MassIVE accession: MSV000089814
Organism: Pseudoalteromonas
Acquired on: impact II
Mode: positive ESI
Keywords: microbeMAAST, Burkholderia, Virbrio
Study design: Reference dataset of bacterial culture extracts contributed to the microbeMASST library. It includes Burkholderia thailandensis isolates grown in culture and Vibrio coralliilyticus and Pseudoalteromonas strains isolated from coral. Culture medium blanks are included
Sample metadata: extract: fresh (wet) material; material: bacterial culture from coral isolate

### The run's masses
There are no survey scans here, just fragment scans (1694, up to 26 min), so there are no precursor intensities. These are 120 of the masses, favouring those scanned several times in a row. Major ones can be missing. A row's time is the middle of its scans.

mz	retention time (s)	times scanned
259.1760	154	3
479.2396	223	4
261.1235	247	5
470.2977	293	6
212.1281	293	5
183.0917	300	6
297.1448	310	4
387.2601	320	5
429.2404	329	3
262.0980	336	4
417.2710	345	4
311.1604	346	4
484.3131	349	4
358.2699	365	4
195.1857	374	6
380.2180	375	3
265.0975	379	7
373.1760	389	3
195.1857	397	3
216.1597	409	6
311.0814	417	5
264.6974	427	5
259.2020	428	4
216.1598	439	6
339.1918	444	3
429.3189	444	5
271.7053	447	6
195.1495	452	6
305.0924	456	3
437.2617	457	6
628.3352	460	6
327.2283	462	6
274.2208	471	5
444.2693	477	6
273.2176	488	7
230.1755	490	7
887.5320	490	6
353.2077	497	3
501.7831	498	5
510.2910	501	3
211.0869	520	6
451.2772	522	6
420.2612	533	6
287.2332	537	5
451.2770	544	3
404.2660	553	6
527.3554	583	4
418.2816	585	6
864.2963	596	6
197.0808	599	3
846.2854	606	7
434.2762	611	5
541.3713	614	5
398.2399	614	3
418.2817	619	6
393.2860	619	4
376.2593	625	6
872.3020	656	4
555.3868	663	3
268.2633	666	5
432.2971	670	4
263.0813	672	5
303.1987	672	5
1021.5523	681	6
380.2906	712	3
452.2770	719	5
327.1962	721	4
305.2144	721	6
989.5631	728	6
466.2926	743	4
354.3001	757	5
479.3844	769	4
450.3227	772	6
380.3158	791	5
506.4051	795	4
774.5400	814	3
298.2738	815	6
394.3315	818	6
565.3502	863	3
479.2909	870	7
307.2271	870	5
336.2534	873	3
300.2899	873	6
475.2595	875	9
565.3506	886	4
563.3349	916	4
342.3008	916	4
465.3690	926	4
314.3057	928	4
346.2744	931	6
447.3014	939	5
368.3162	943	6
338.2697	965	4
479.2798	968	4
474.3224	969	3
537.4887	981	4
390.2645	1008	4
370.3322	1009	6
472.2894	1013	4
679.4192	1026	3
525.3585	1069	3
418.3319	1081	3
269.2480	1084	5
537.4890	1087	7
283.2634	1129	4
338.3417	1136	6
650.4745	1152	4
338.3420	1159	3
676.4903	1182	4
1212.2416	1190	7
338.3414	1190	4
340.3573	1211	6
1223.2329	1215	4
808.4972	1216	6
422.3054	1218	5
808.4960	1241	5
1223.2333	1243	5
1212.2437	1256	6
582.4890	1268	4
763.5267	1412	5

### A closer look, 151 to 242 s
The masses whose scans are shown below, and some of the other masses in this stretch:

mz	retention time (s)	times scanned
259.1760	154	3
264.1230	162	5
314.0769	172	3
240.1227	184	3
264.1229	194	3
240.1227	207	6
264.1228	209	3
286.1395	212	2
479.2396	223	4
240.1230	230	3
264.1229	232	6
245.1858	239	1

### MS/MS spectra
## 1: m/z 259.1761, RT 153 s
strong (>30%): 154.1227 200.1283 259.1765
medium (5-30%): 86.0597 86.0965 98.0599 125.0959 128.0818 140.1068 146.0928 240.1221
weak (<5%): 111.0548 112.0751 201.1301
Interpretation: C11H23N4O3+; most likely C11H22N4O3 as [M+H]+. No structure assigned. Estimated probability 0.98.
Assigned peaks:
- 86.0597 C4H8NO+
- 86.0965 C5H12N+
- 98.0599 C5H8NO+
- 111.0548 C5H7N2O+
- 112.0751 C6H10NO+
- 125.0959 C8H13O+
- 128.0818 C5H10N3O+
- 140.1068 C8H14NO+
- 146.0928 C5H12N3O2+
- 154.1227 C9H16NO+
- 200.1283 C10H18NO3+ (CH5N3 lost)
- 259.1765 precursor
Ranked candidates for C11H22N4O3 [M+H]+:
- CC(C)CC(NC(=O)CCCN=C(N)N)C(=O)O (in silico), p=0.20
- not listed, p=0.80

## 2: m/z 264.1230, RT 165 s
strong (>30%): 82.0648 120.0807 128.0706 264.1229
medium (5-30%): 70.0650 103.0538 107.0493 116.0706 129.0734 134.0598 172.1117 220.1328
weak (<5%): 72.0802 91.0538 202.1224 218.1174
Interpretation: C14H18NO4+; most likely C14H17NO4 as [M+H]+. No structure assigned. Estimated probability 0.98. Likely class: Carboxylic acids and derivatives.
Assigned peaks:
- 70.0650 C4H8N+
- 82.0648 C5H8N+
- 91.0538 C7H7+
- 103.0538 C8H7+
- 107.0493 C7H7O+
- 116.0706 C5H10NO2+
- 120.0807 C8H10N+
- 128.0706 C6H10NO2+
- 134.0598 C8H8NO+
- 172.1117 C12H14N+ (C2H4O4 lost)
- 202.1224 C13H16NO+ (CH2O3 lost)
- 220.1328 C13H18NO2+ (CO2 lost)
- 264.1229 precursor
Ranked candidates for C14H17NO4 [M+H]+:
- O=C(O)C(CN1CCCC1C(=O)O)c1ccccc1 (in silico), p=0.09
- O=C(O)C1CCCN1C(Cc1ccccc1)C(=O)O, p=0.04
- not listed, p=0.87

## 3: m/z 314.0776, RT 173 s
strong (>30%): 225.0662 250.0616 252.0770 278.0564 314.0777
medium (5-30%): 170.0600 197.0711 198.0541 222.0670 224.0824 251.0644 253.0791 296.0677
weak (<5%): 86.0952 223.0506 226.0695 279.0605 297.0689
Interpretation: C15H12N3O5+; most likely C15H11N3O5 as [M+H]+. No structure assigned. Estimated probability 0.93.
Assigned peaks:
- 170.0600 C11H8NO+
- 197.0711 C12H9N2O+
- 198.0541 C12H8NO2+
- 222.0670 C13H8N3O+ (C2H4O4 lost)
- 223.0506 C13H7N2O2+ (C2H5NO3 lost)
- 224.0824 C13H10N3O+ (C2H2O4 lost)
- 225.0662 C13H9N2O2+ (C2H3NO3 lost)
- 250.0616 C14H8N3O2+ (CH2O2 + H2O lost)
- 252.0770 C14H10N3O2+ (CH2O3 lost)
- 278.0564 C15H8N3O3+ (2 H2O lost)
- 296.0677 C15H10N3O4+ (H2O lost)
- 314.0777 precursor

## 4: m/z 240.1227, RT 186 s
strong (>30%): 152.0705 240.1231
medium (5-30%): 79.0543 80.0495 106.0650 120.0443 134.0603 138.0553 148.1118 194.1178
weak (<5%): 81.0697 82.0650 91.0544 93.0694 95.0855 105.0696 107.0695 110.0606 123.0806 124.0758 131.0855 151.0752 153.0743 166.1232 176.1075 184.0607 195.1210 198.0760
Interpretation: C12H18NO4+; most likely C12H17NO4 as [M+H]+. No structure assigned. Estimated probability 0.92.
Assigned peaks:
- 79.0543 C6H7+
- 80.0495 C5H6N+
- 81.0697 C6H9+
- 82.0650 C5H8N+
- 91.0544 C7H7+
- 93.0694 C7H9+
- 95.0855 C7H11+
- 105.0696 C8H9+
- 106.0650 C7H8N+
- 110.0606 C6H8NO+
- 120.0443 C7H6NO+
- 123.0806 C8H11O+
- 124.0758 C7H10NO+
- 131.0855 C10H11+
- 134.0603 C8H8NO+
- 138.0553 C7H8NO2+
- 148.1118 C10H14N+ (C2H4O4 lost)
- 151.0752 C9H11O2+ (C3H7NO2 lost)
- 152.0705 C8H10NO2+ (C4H8O2 lost)
- 166.1232 C10H16NO+ (C2H2O3 lost)
- 176.1075 C11H14NO+ (CH2O2 + H2O lost)
- 184.0607 C8H10NO4+ (C4H8 lost)
- 194.1178 C11H16NO2+ (CH2O2 lost)
- 198.0760 C9H12NO4+ (C3H6 lost)
- 240.1231 precursor
Ranked candidates for C12H17NO4 [M+H]+:
- CC1=C(C(=O)O)C(C(C)C)C(C(=O)O)=C(C)N1, p=0.15
- CCCC1C(C(=O)O)=C(C)NC(C)=C1C(=O)O, p=0.10
- not listed, p=0.75

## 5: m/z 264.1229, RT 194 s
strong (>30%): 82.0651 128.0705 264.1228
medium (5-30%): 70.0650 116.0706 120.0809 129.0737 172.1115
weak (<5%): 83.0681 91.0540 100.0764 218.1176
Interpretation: C14H18NO4+; most likely C14H17NO4 as [M+H]+. No structure assigned. Estimated probability 0.99.
Assigned peaks:
- 70.0650 C4H8N+
- 82.0651 C5H8N+
- 116.0706 C5H10NO2+
- 120.0809 C8H10N+
- 128.0705 C6H10NO2+
- 172.1115 C12H14N+ (C2H4O4 lost)
- 264.1228 precursor
Ranked candidates for C14H17NO4 [M+H]+:
- O=C(O)C(CN1CCCC1C(=O)O)c1ccccc1 (in silico), p=0.09
- O=C(O)C1CCCN1C(Cc1ccccc1)C(=O)O, p=0.04
- not listed, p=0.87

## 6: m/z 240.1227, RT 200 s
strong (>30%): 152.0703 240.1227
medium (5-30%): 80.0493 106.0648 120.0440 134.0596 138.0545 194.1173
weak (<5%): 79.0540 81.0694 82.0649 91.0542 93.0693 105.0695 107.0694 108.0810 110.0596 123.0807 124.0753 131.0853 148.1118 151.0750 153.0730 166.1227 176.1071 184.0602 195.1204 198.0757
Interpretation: C12H18NO4+; most likely C12H17NO4 as [M+H]+. No structure assigned. Estimated probability 0.92.
Assigned peaks:
- 79.0540 C6H7+
- 80.0493 C5H6N+
- 81.0694 C6H9+
- 82.0649 C5H8N+
- 91.0542 C7H7+
- 93.0693 C7H9+
- 105.0695 C8H9+
- 106.0648 C7H8N+
- 108.0810 C7H10N+
- 110.0596 C6H8NO+
- 120.0440 C7H6NO+
- 123.0807 C8H11O+
- 124.0753 C7H10NO+
- 131.0853 C10H11+
- 134.0596 C8H8NO+
- 138.0545 C7H8NO2+
- 148.1118 C10H14N+ (C2H4O4 lost)
- 151.0750 C9H11O2+ (C3H7NO2 lost)
- 152.0703 C8H10NO2+ (C4H8O2 lost)
- 166.1227 C10H16NO+ (C2H2O3 lost)
- 176.1071 C11H14NO+ (CH2O2 + H2O lost)
- 184.0602 C8H10NO4+ (C4H8 lost)
- 194.1173 C11H16NO2+ (CH2O2 lost)
- 198.0757 C9H12NO4+ (C3H6 lost)
- 240.1227 precursor
Ranked candidates for C12H17NO4 [M+H]+:
- CC1=C(C(=O)O)C(C(C)C)C(C(=O)O)=C(C)N1, p=0.15
- CCCC1C(C(=O)O)=C(C)NC(C)=C1C(=O)O, p=0.10
- not listed, p=0.75

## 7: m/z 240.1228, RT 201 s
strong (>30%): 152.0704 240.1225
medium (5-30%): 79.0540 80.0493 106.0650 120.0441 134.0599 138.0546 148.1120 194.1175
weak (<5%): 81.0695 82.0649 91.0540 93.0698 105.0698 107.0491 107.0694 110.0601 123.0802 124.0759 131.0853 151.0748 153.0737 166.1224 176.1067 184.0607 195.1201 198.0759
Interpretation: C12H18NO4+; most likely C12H17NO4 as [M+H]+. No structure assigned. Estimated probability 0.92.
Assigned peaks:
- 79.0540 C6H7+
- 80.0493 C5H6N+
- 81.0695 C6H9+
- 82.0649 C5H8N+
- 91.0540 C7H7+
- 93.0698 C7H9+
- 105.0698 C8H9+
- 106.0650 C7H8N+
- 107.0491 C7H7O+
- 110.0601 C6H8NO+
- 120.0441 C7H6NO+
- 123.0802 C8H11O+
- 124.0759 C7H10NO+
- 131.0853 C10H11+
- 134.0599 C8H8NO+
- 138.0546 C7H8NO2+
- 148.1120 C10H14N+ (C2H4O4 lost)
- 151.0748 C9H11O2+ (C3H7NO2 lost)
- 152.0704 C8H10NO2+ (C4H8O2 lost)
- 166.1224 C10H16NO+ (C2H2O3 lost)
- 176.1067 C11H14NO+ (CH2O2 + H2O lost)
- 184.0607 C8H10NO4+ (C4H8 lost)
- 194.1175 C11H16NO2+ (CH2O2 lost)
- 198.0759 C9H12NO4+ (C3H6 lost)
- 240.1225 precursor
Ranked candidates for C12H17NO4 [M+H]+:
- CC1=C(C(=O)O)C(C(C)C)C(C(=O)O)=C(C)N1, p=0.15
- CCCC1C(C(=O)O)=C(C)NC(C)=C1C(=O)O, p=0.10
- not listed, p=0.75

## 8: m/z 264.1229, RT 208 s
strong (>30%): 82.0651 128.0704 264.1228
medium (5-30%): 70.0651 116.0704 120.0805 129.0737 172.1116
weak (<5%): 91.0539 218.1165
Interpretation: C14H18NO4+; most likely C14H17NO4 as [M+H]+. No structure assigned. Estimated probability 0.99.
Assigned peaks:
- 70.0651 C4H8N+
- 82.0651 C5H8N+
- 116.0704 C5H10NO2+
- 120.0805 C8H10N+
- 128.0704 C6H10NO2+
- 172.1116 C12H14N+ (C2H4O4 lost)
- 218.1165 C13H16NO2+ (CH2O2 lost)
- 264.1228 precursor
Ranked candidates for C14H17NO4 [M+H]+:
- O=C(O)C(CN1CCCC1C(=O)O)c1ccccc1 (in silico), p=0.09
- O=C(O)C1CCCN1C(Cc1ccccc1)C(=O)O, p=0.04
- not listed, p=0.87

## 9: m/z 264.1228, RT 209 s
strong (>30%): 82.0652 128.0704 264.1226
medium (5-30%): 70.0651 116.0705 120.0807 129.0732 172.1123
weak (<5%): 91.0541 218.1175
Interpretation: C14H18NO4+; most likely C14H17NO4 as [M+H]+. No structure assigned. Estimated probability 0.99.
Assigned peaks:
- 70.0651 C4H8N+
- 82.0652 C5H8N+
- 91.0541 C7H7+
- 116.0705 C5H10NO2+
- 120.0807 C8H10N+
- 128.0704 C6H10NO2+
- 172.1123 C12H14N+ (C2H4O4 lost)
- 264.1226 precursor
Ranked candidates for C14H17NO4 [M+H]+:
- O=C(O)C(CN1CCCC1C(=O)O)c1ccccc1 (in silico), p=0.09
- O=C(O)C1CCCN1C(Cc1ccccc1)C(=O)O, p=0.04
- not listed, p=0.87

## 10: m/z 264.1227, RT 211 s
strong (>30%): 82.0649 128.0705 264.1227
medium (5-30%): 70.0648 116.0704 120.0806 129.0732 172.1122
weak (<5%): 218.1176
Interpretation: C14H18NO4+; most likely C14H17NO4 as [M+H]+. No structure assigned. Estimated probability 0.99. Likely class: Carboxylic acids and derivatives.
Assigned peaks:
- 70.0648 C4H8N+
- 82.0649 C5H8N+
- 116.0704 C5H10NO2+
- 120.0806 C8H10N+
- 128.0705 C6H10NO2+
- 172.1122 C12H14N+ (C2H4O4 lost)
- 218.1176 C13H16NO2+ (CH2O2 lost)
- 264.1227 precursor
Ranked candidates for C14H17NO4 [M+H]+:
- O=C(O)C(CN1CCCC1C(=O)O)c1ccccc1 (in silico), p=0.09
- O=C(O)C1CCCN1C(Cc1ccccc1)C(=O)O, p=0.04
- not listed, p=0.87

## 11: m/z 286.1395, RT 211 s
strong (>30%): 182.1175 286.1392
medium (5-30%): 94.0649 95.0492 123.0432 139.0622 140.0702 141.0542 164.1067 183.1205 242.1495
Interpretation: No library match. Ranked ion formulas (unconfirmed): C12H20N3O5+ 0.80. If right, neutral C12H19N3O5, [M+H]+. Assuming C12H20N3O5+: assigned product ions: 242.1495 C11H20N3O3+, 182.1175 C10H16NO2+, 164.1067 C10H14NO+, 141.0542 C7H9O3+, 140.0702 C7H10NO2+, 123.0432 C7H7O2+, 95.0492 C6H7O+, 94.0649 C6H8N+. Precursor loses CO2 to 242.1495.

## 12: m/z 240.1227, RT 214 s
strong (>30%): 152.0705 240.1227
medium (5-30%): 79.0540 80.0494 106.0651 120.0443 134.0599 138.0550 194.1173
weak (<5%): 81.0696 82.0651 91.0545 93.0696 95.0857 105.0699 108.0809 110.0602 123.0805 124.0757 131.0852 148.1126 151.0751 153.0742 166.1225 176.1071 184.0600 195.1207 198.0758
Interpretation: C12H18NO4+; most likely C12H17NO4 as [M+H]+. No structure assigned. Estimated probability 0.93.
Assigned peaks:
- 79.0540 C6H7+
- 80.0494 C5H6N+
- 81.0696 C6H9+
- 82.0651 C5H8N+
- 91.0545 C7H7+
- 93.0696 C7H9+
- 95.0857 C7H11+
- 105.0699 C8H9+
- 106.0651 C7H8N+
- 108.0809 C7H10N+
- 110.0602 C6H8NO+
- 120.0443 C7H6NO+
- 123.0805 C8H11O+
- 124.0757 C7H10NO+
- 131.0852 C10H11+
- 134.0599 C8H8NO+
- 138.0550 C7H8NO2+
- 148.1126 C10H14N+ (C2H4O4 lost)
- 151.0751 C9H11O2+ (C3H7NO2 lost)
- 152.0705 C8H10NO2+ (C4H8O2 lost)
- 166.1225 C10H16NO+ (C2H2O3 lost)
- 176.1071 C11H14NO+ (CH2O2 + H2O lost)
- 184.0600 C8H10NO4+ (C4H8 lost)
- 194.1173 C11H16NO2+ (CH2O2 lost)
- 198.0758 C9H12NO4+ (C3H6 lost)
- 240.1227 precursor
Ranked candidates for C12H17NO4 [M+H]+:
- CC1=C(C(=O)O)C(C(C)C)C(C(=O)O)=C(C)N1, p=0.15
- CCCC1C(C(=O)O)=C(C)NC(C)=C1C(=O)O, p=0.10
- not listed, p=0.75

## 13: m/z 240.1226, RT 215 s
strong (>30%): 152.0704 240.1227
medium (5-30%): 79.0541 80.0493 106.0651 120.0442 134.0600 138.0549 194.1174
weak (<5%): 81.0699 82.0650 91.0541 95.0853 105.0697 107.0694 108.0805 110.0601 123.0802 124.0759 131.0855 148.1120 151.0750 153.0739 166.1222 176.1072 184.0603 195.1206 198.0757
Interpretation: C12H18NO4+; most likely C12H17NO4 as [M+H]+. No structure assigned. Estimated probability 0.92.
Assigned peaks:
- 79.0541 C6H7+
- 80.0493 C5H6N+
- 81.0699 C6H9+
- 82.0650 C5H8N+
- 91.0541 C7H7+
- 95.0853 C7H11+
- 105.0697 C8H9+
- 106.0651 C7H8N+
- 108.0805 C7H10N+
- 110.0601 C6H8NO+
- 120.0442 C7H6NO+
- 123.0802 C8H11O+
- 124.0759 C7H10NO+
- 131.0855 C10H11+
- 134.0600 C8H8NO+
- 138.0549 C7H8NO2+
- 148.1120 C10H14N+ (C2H4O4 lost)
- 151.0750 C9H11O2+ (C3H7NO2 lost)
- 152.0704 C8H10NO2+ (C4H8O2 lost)
- 166.1222 C10H16NO+ (C2H2O3 lost)
- 176.1072 C11H14NO+ (CH2O2 + H2O lost)
- 184.0603 C8H10NO4+ (C4H8 lost)
- 194.1174 C11H16NO2+ (CH2O2 lost)
- 198.0757 C9H12NO4+ (C3H6 lost)
- 240.1227 precursor
Ranked candidates for C12H17NO4 [M+H]+:
- CC1=C(C(=O)O)C(C(C)C)C(C(=O)O)=C(C)N1, p=0.15
- CCCC1C(C(=O)O)=C(C)NC(C)=C1C(=O)O, p=0.10
- not listed, p=0.75

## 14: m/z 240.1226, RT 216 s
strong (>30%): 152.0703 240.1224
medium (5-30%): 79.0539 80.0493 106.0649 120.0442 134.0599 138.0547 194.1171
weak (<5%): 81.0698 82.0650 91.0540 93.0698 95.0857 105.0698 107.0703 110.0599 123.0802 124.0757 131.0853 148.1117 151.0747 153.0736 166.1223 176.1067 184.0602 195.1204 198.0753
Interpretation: Ion formula C12H18NO4+; adduct and structure open. Estimated probability 1.00.
Assigned peaks:
- 79.0539 C6H7+
- 80.0493 C5H6N+
- 81.0698 C6H9+
- 82.0650 C5H8N+
- 91.0540 C7H7+
- 93.0698 C7H9+
- 95.0857 C7H11+
- 105.0698 C8H9+
- 106.0649 C7H8N+
- 110.0599 C6H8NO+
- 120.0442 C7H6NO+
- 123.0802 C8H11O+
- 124.0757 C7H10NO+
- 131.0853 C10H11+
- 134.0599 C8H8NO+
- 138.0547 C7H8NO2+
- 148.1117 C10H14N+ (C2H4O4 lost)
- 151.0747 C9H11O2+ (C3H7NO2 lost)
- 152.0703 C8H10NO2+ (C4H8O2 lost)
- 166.1223 C10H16NO+ (C2H2O3 lost)
- 176.1067 C11H14NO+ (CH2O2 + H2O lost)
- 184.0602 C8H10NO4+ (C4H8 lost)
- 194.1171 C11H16NO2+ (CH2O2 lost)
- 198.0753 C9H12NO4+ (C3H6 lost)
- 240.1224 precursor

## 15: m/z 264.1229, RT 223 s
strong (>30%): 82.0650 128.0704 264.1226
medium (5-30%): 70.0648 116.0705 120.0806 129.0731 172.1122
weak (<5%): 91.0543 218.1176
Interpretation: C14H18NO4+; most likely C14H17NO4 as [M+H]+. No structure assigned. Estimated probability 0.99.
Assigned peaks:
- 70.0648 C4H8N+
- 82.0650 C5H8N+
- 116.0705 C5H10NO2+
- 120.0806 C8H10N+
- 128.0704 C6H10NO2+
- 172.1122 C12H14N+ (C2H4O4 lost)
- 218.1176 C13H16NO2+ (CH2O2 lost)
- 264.1226 precursor
Ranked candidates for C14H17NO4 [M+H]+:
- O=C(O)C(CN1CCCC1C(=O)O)c1ccccc1 (in silico), p=0.09
- O=C(O)C1CCCN1C(Cc1ccccc1)C(=O)O, p=0.04
- not listed, p=0.87

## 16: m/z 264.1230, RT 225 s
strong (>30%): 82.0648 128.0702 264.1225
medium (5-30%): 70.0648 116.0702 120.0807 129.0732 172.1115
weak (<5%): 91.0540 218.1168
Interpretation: C14H18NO4+; most likely C14H17NO4 as [M+H]+. No structure assigned. Estimated probability 0.99.
Assigned peaks:
- 70.0648 C4H8N+
- 82.0648 C5H8N+
- 116.0702 C5H10NO2+
- 120.0807 C8H10N+
- 128.0702 C6H10NO2+
- 172.1115 C12H14N+ (C2H4O4 lost)
- 218.1168 C13H16NO2+ (CH2O2 lost)
- 264.1225 precursor
Ranked candidates for C14H17NO4 [M+H]+:
- O=C(O)C(CN1CCCC1C(=O)O)c1ccccc1 (in silico), p=0.09
- O=C(O)C1CCCN1C(Cc1ccccc1)C(=O)O, p=0.04
- not listed, p=0.87

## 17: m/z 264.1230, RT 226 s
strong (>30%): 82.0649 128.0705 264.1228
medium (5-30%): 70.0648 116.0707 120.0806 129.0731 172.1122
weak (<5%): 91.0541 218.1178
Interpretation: C14H18NO4+; most likely C14H17NO4 as [M+H]+. No structure assigned. Estimated probability 0.99.
Assigned peaks:
- 70.0648 C4H8N+
- 82.0649 C5H8N+
- 116.0707 C5H10NO2+
- 120.0806 C8H10N+
- 128.0705 C6H10NO2+
- 172.1122 C12H14N+ (C2H4O4 lost)
- 218.1178 C13H16NO2+ (CH2O2 lost)
- 264.1228 precursor
Ranked candidates for C14H17NO4 [M+H]+:
- O=C(O)C(CN1CCCC1C(=O)O)c1ccccc1 (in silico), p=0.09
- O=C(O)C1CCCN1C(Cc1ccccc1)C(=O)O, p=0.04
- not listed, p=0.87

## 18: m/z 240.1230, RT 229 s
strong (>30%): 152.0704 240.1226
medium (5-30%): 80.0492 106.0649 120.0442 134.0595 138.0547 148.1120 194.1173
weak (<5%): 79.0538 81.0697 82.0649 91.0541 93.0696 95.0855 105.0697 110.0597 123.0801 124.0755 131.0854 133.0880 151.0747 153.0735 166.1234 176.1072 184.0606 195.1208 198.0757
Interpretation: Ion formula C12H18NO4+; adduct and structure open. Estimated probability 1.00.
Assigned peaks:
- 79.0538 C6H7+
- 80.0492 C5H6N+
- 81.0697 C6H9+
- 82.0649 C5H8N+
- 91.0541 C7H7+
- 93.0696 C7H9+
- 95.0855 C7H11+
- 105.0697 C8H9+
- 106.0649 C7H8N+
- 110.0597 C6H8NO+
- 120.0442 C7H6NO+
- 123.0801 C8H11O+
- 124.0755 C7H10NO+
- 131.0854 C10H11+
- 134.0595 C8H8NO+
- 138.0547 C7H8NO2+
- 148.1120 C10H14N+ (C2H4O4 lost)
- 151.0747 C9H11O2+ (C3H7NO2 lost)
- 152.0704 C8H10NO2+ (C4H8O2 lost)
- 166.1234 C10H16NO+ (C2H2O3 lost)
- 176.1072 C11H14NO+ (CH2O2 + H2O lost)
- 184.0606 C8H10NO4+ (C4H8 lost)
- 194.1173 C11H16NO2+ (CH2O2 lost)
- 198.0757 C9H12NO4+ (C3H6 lost)
- 240.1226 precursor

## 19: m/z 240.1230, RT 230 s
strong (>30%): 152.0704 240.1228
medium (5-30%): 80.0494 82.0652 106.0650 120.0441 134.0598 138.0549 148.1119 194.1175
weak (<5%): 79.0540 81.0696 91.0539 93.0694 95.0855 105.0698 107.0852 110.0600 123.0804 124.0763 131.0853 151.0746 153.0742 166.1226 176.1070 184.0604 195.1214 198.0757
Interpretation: C12H18NO4+; most likely C12H17NO4 as [M+H]+. No structure assigned. Estimated probability 0.91.
Assigned peaks:
- 79.0540 C6H7+
- 80.0494 C5H6N+
- 81.0696 C6H9+
- 82.0652 C5H8N+
- 91.0539 C7H7+
- 93.0694 C7H9+
- 95.0855 C7H11+
- 105.0698 C8H9+
- 106.0650 C7H8N+
- 107.0852 C8H11+
- 110.0600 C6H8NO+
- 120.0441 C7H6NO+
- 123.0804 C8H11O+
- 124.0763 C7H10NO+
- 131.0853 C10H11+
- 134.0598 C8H8NO+
- 138.0549 C7H8NO2+
- 148.1119 C10H14N+ (C2H4O4 lost)
- 151.0746 C9H11O2+ (C3H7NO2 lost)
- 152.0704 C8H10NO2+ (C4H8O2 lost)
- 166.1226 C10H16NO+ (C2H2O3 lost)
- 176.1070 C11H14NO+ (CH2O2 + H2O lost)
- 184.0604 C8H10NO4+ (C4H8 lost)
- 194.1175 C11H16NO2+ (CH2O2 lost)
- 198.0757 C9H12NO4+ (C3H6 lost)
- 240.1228 precursor
Ranked candidates for C12H17NO4 [M+H]+:
- CC1=C(C(=O)O)C(C(C)C)C(C(=O)O)=C(C)N1, p=0.15
- CCCC1C(C(=O)O)=C(C)NC(C)=C1C(=O)O, p=0.10
- not listed, p=0.75

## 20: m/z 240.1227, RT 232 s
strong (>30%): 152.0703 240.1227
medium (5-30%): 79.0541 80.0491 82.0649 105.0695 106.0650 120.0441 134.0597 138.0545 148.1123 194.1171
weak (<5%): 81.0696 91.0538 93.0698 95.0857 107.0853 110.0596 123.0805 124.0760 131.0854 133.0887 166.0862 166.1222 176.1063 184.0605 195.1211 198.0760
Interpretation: C12H18NO4+; most likely C12H17NO4 as [M+H]+. No structure assigned. Estimated probability 0.91.
Assigned peaks:
- 79.0541 C6H7+
- 80.0491 C5H6N+
- 81.0696 C6H9+
- 82.0649 C5H8N+
- 91.0538 C7H7+
- 93.0698 C7H9+
- 95.0857 C7H11+
- 105.0695 C8H9+
- 106.0650 C7H8N+
- 107.0853 C8H11+
- 110.0596 C6H8NO+
- 120.0441 C7H6NO+
- 123.0805 C8H11O+
- 124.0760 C7H10NO+
- 131.0854 C10H11+
- 133.0887 C9H11N+•
- 134.0597 C8H8NO+
- 138.0545 C7H8NO2+
- 148.1123 C10H14N+ (C2H4O4 lost)
- 152.0703 C8H10NO2+ (C4H8O2 lost)
- 166.0862 C9H12NO2+ (C3H6O2 lost)
- 166.1222 C10H16NO+ (C2H2O3 lost)
- 176.1063 C11H14NO+ (CH2O2 + H2O lost)
- 184.0605 C8H10NO4+ (C4H8 lost)
- 194.1171 C11H16NO2+ (CH2O2 lost)
- 198.0760 C9H12NO4+ (C3H6 lost)
- 240.1227 precursor
Ranked candidates for C12H17NO4 [M+H]+:
- CC1=C(C(=O)O)C(C(C)C)C(C(=O)O)=C(C)N1, p=0.15
- CCCC1C(C(=O)O)=C(C)NC(C)=C1C(=O)O, p=0.10
- not listed, p=0.75

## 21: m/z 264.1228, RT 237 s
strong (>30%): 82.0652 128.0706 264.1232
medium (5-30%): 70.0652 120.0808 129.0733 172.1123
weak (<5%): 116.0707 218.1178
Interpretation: C14H18NO4+; most likely C14H17NO4 as [M+H]+. No structure assigned. Estimated probability 0.98. Likely class: Carboxylic acids and derivatives.
Assigned peaks:
- 70.0652 C4H8N+
- 82.0652 C5H8N+
- 116.0707 C5H10NO2+
- 120.0808 C8H10N+
- 128.0706 C6H10NO2+
- 172.1123 C12H14N+ (C2H4O4 lost)
- 218.1178 C13H16NO2+ (CH2O2 lost)
- 264.1232 precursor
Ranked candidates for C14H17NO4 [M+H]+:
- O=C(O)C(CN1CCCC1C(=O)O)c1ccccc1 (in silico), p=0.09
- O=C(O)C1CCCN1C(Cc1ccccc1)C(=O)O, p=0.04
- not listed, p=0.87

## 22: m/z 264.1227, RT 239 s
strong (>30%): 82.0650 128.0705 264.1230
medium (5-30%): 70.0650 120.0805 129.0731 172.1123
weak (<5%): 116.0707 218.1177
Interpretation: C14H18NO4+; most likely C14H17NO4 as [M+H]+. No structure assigned. Estimated probability 0.99.
Assigned peaks:
- 70.0650 C4H8N+
- 82.0650 C5H8N+
- 120.0805 C8H10N+
- 128.0705 C6H10NO2+
- 172.1123 C12H14N+ (C2H4O4 lost)
- 218.1177 C13H16NO2+ (CH2O2 lost)
- 264.1230 precursor
Ranked candidates for C14H17NO4 [M+H]+:
- O=C(O)C(CN1CCCC1C(=O)O)c1ccccc1 (in silico), p=0.09
- O=C(O)C1CCCN1C(Cc1ccccc1)C(=O)O, p=0.04
- not listed, p=0.87

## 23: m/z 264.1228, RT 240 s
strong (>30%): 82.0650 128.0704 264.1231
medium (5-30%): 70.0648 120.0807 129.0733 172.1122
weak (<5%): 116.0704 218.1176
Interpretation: C14H18NO4+; most likely C14H17NO4 as [M+H]+. No structure assigned. Estimated probability 0.99. Likely class: Carboxylic acids and derivatives.
Assigned peaks:
- 70.0648 C4H8N+
- 82.0650 C5H8N+
- 116.0704 C5H10NO2+
- 120.0807 C8H10N+
- 128.0704 C6H10NO2+
- 172.1122 C12H14N+ (C2H4O4 lost)
- 264.1231 precursor
Ranked candidates for C14H17NO4 [M+H]+:
- O=C(O)C(CN1CCCC1C(=O)O)c1ccccc1 (in silico), p=0.09
- O=C(O)C1CCCN1C(Cc1ccccc1)C(=O)O, p=0.04
- not listed, p=0.87

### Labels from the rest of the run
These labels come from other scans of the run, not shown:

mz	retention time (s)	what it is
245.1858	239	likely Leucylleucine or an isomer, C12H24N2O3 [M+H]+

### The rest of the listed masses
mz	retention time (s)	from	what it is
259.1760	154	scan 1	probably C11H22N4O3 [M+H]+
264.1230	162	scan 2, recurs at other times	probably C14H17NO4 [M+H]+ (perhaps background, or a peak's tail)
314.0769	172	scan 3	probably C15H11N3O5 [M+H]+
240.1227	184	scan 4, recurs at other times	probably C12H17NO4 [M+H]+ (perhaps background, or a peak's tail)
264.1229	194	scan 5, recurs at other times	probably C14H17NO4 [M+H]+ (perhaps background, or a peak's tail)
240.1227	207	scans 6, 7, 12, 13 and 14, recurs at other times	probably C12H17NO4 [M+H]+ (perhaps background, or a peak's tail)
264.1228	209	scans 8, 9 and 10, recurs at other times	probably C14H17NO4 [M+H]+ (perhaps background, or a peak's tail)
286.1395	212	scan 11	unknown
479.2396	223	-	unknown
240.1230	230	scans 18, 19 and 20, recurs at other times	probably C12H17NO4 [M+H]+ (perhaps background, or a peak's tail)
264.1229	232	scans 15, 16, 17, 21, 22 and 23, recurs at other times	probably C14H17NO4 [M+H]+ (perhaps background, or a peak's tail)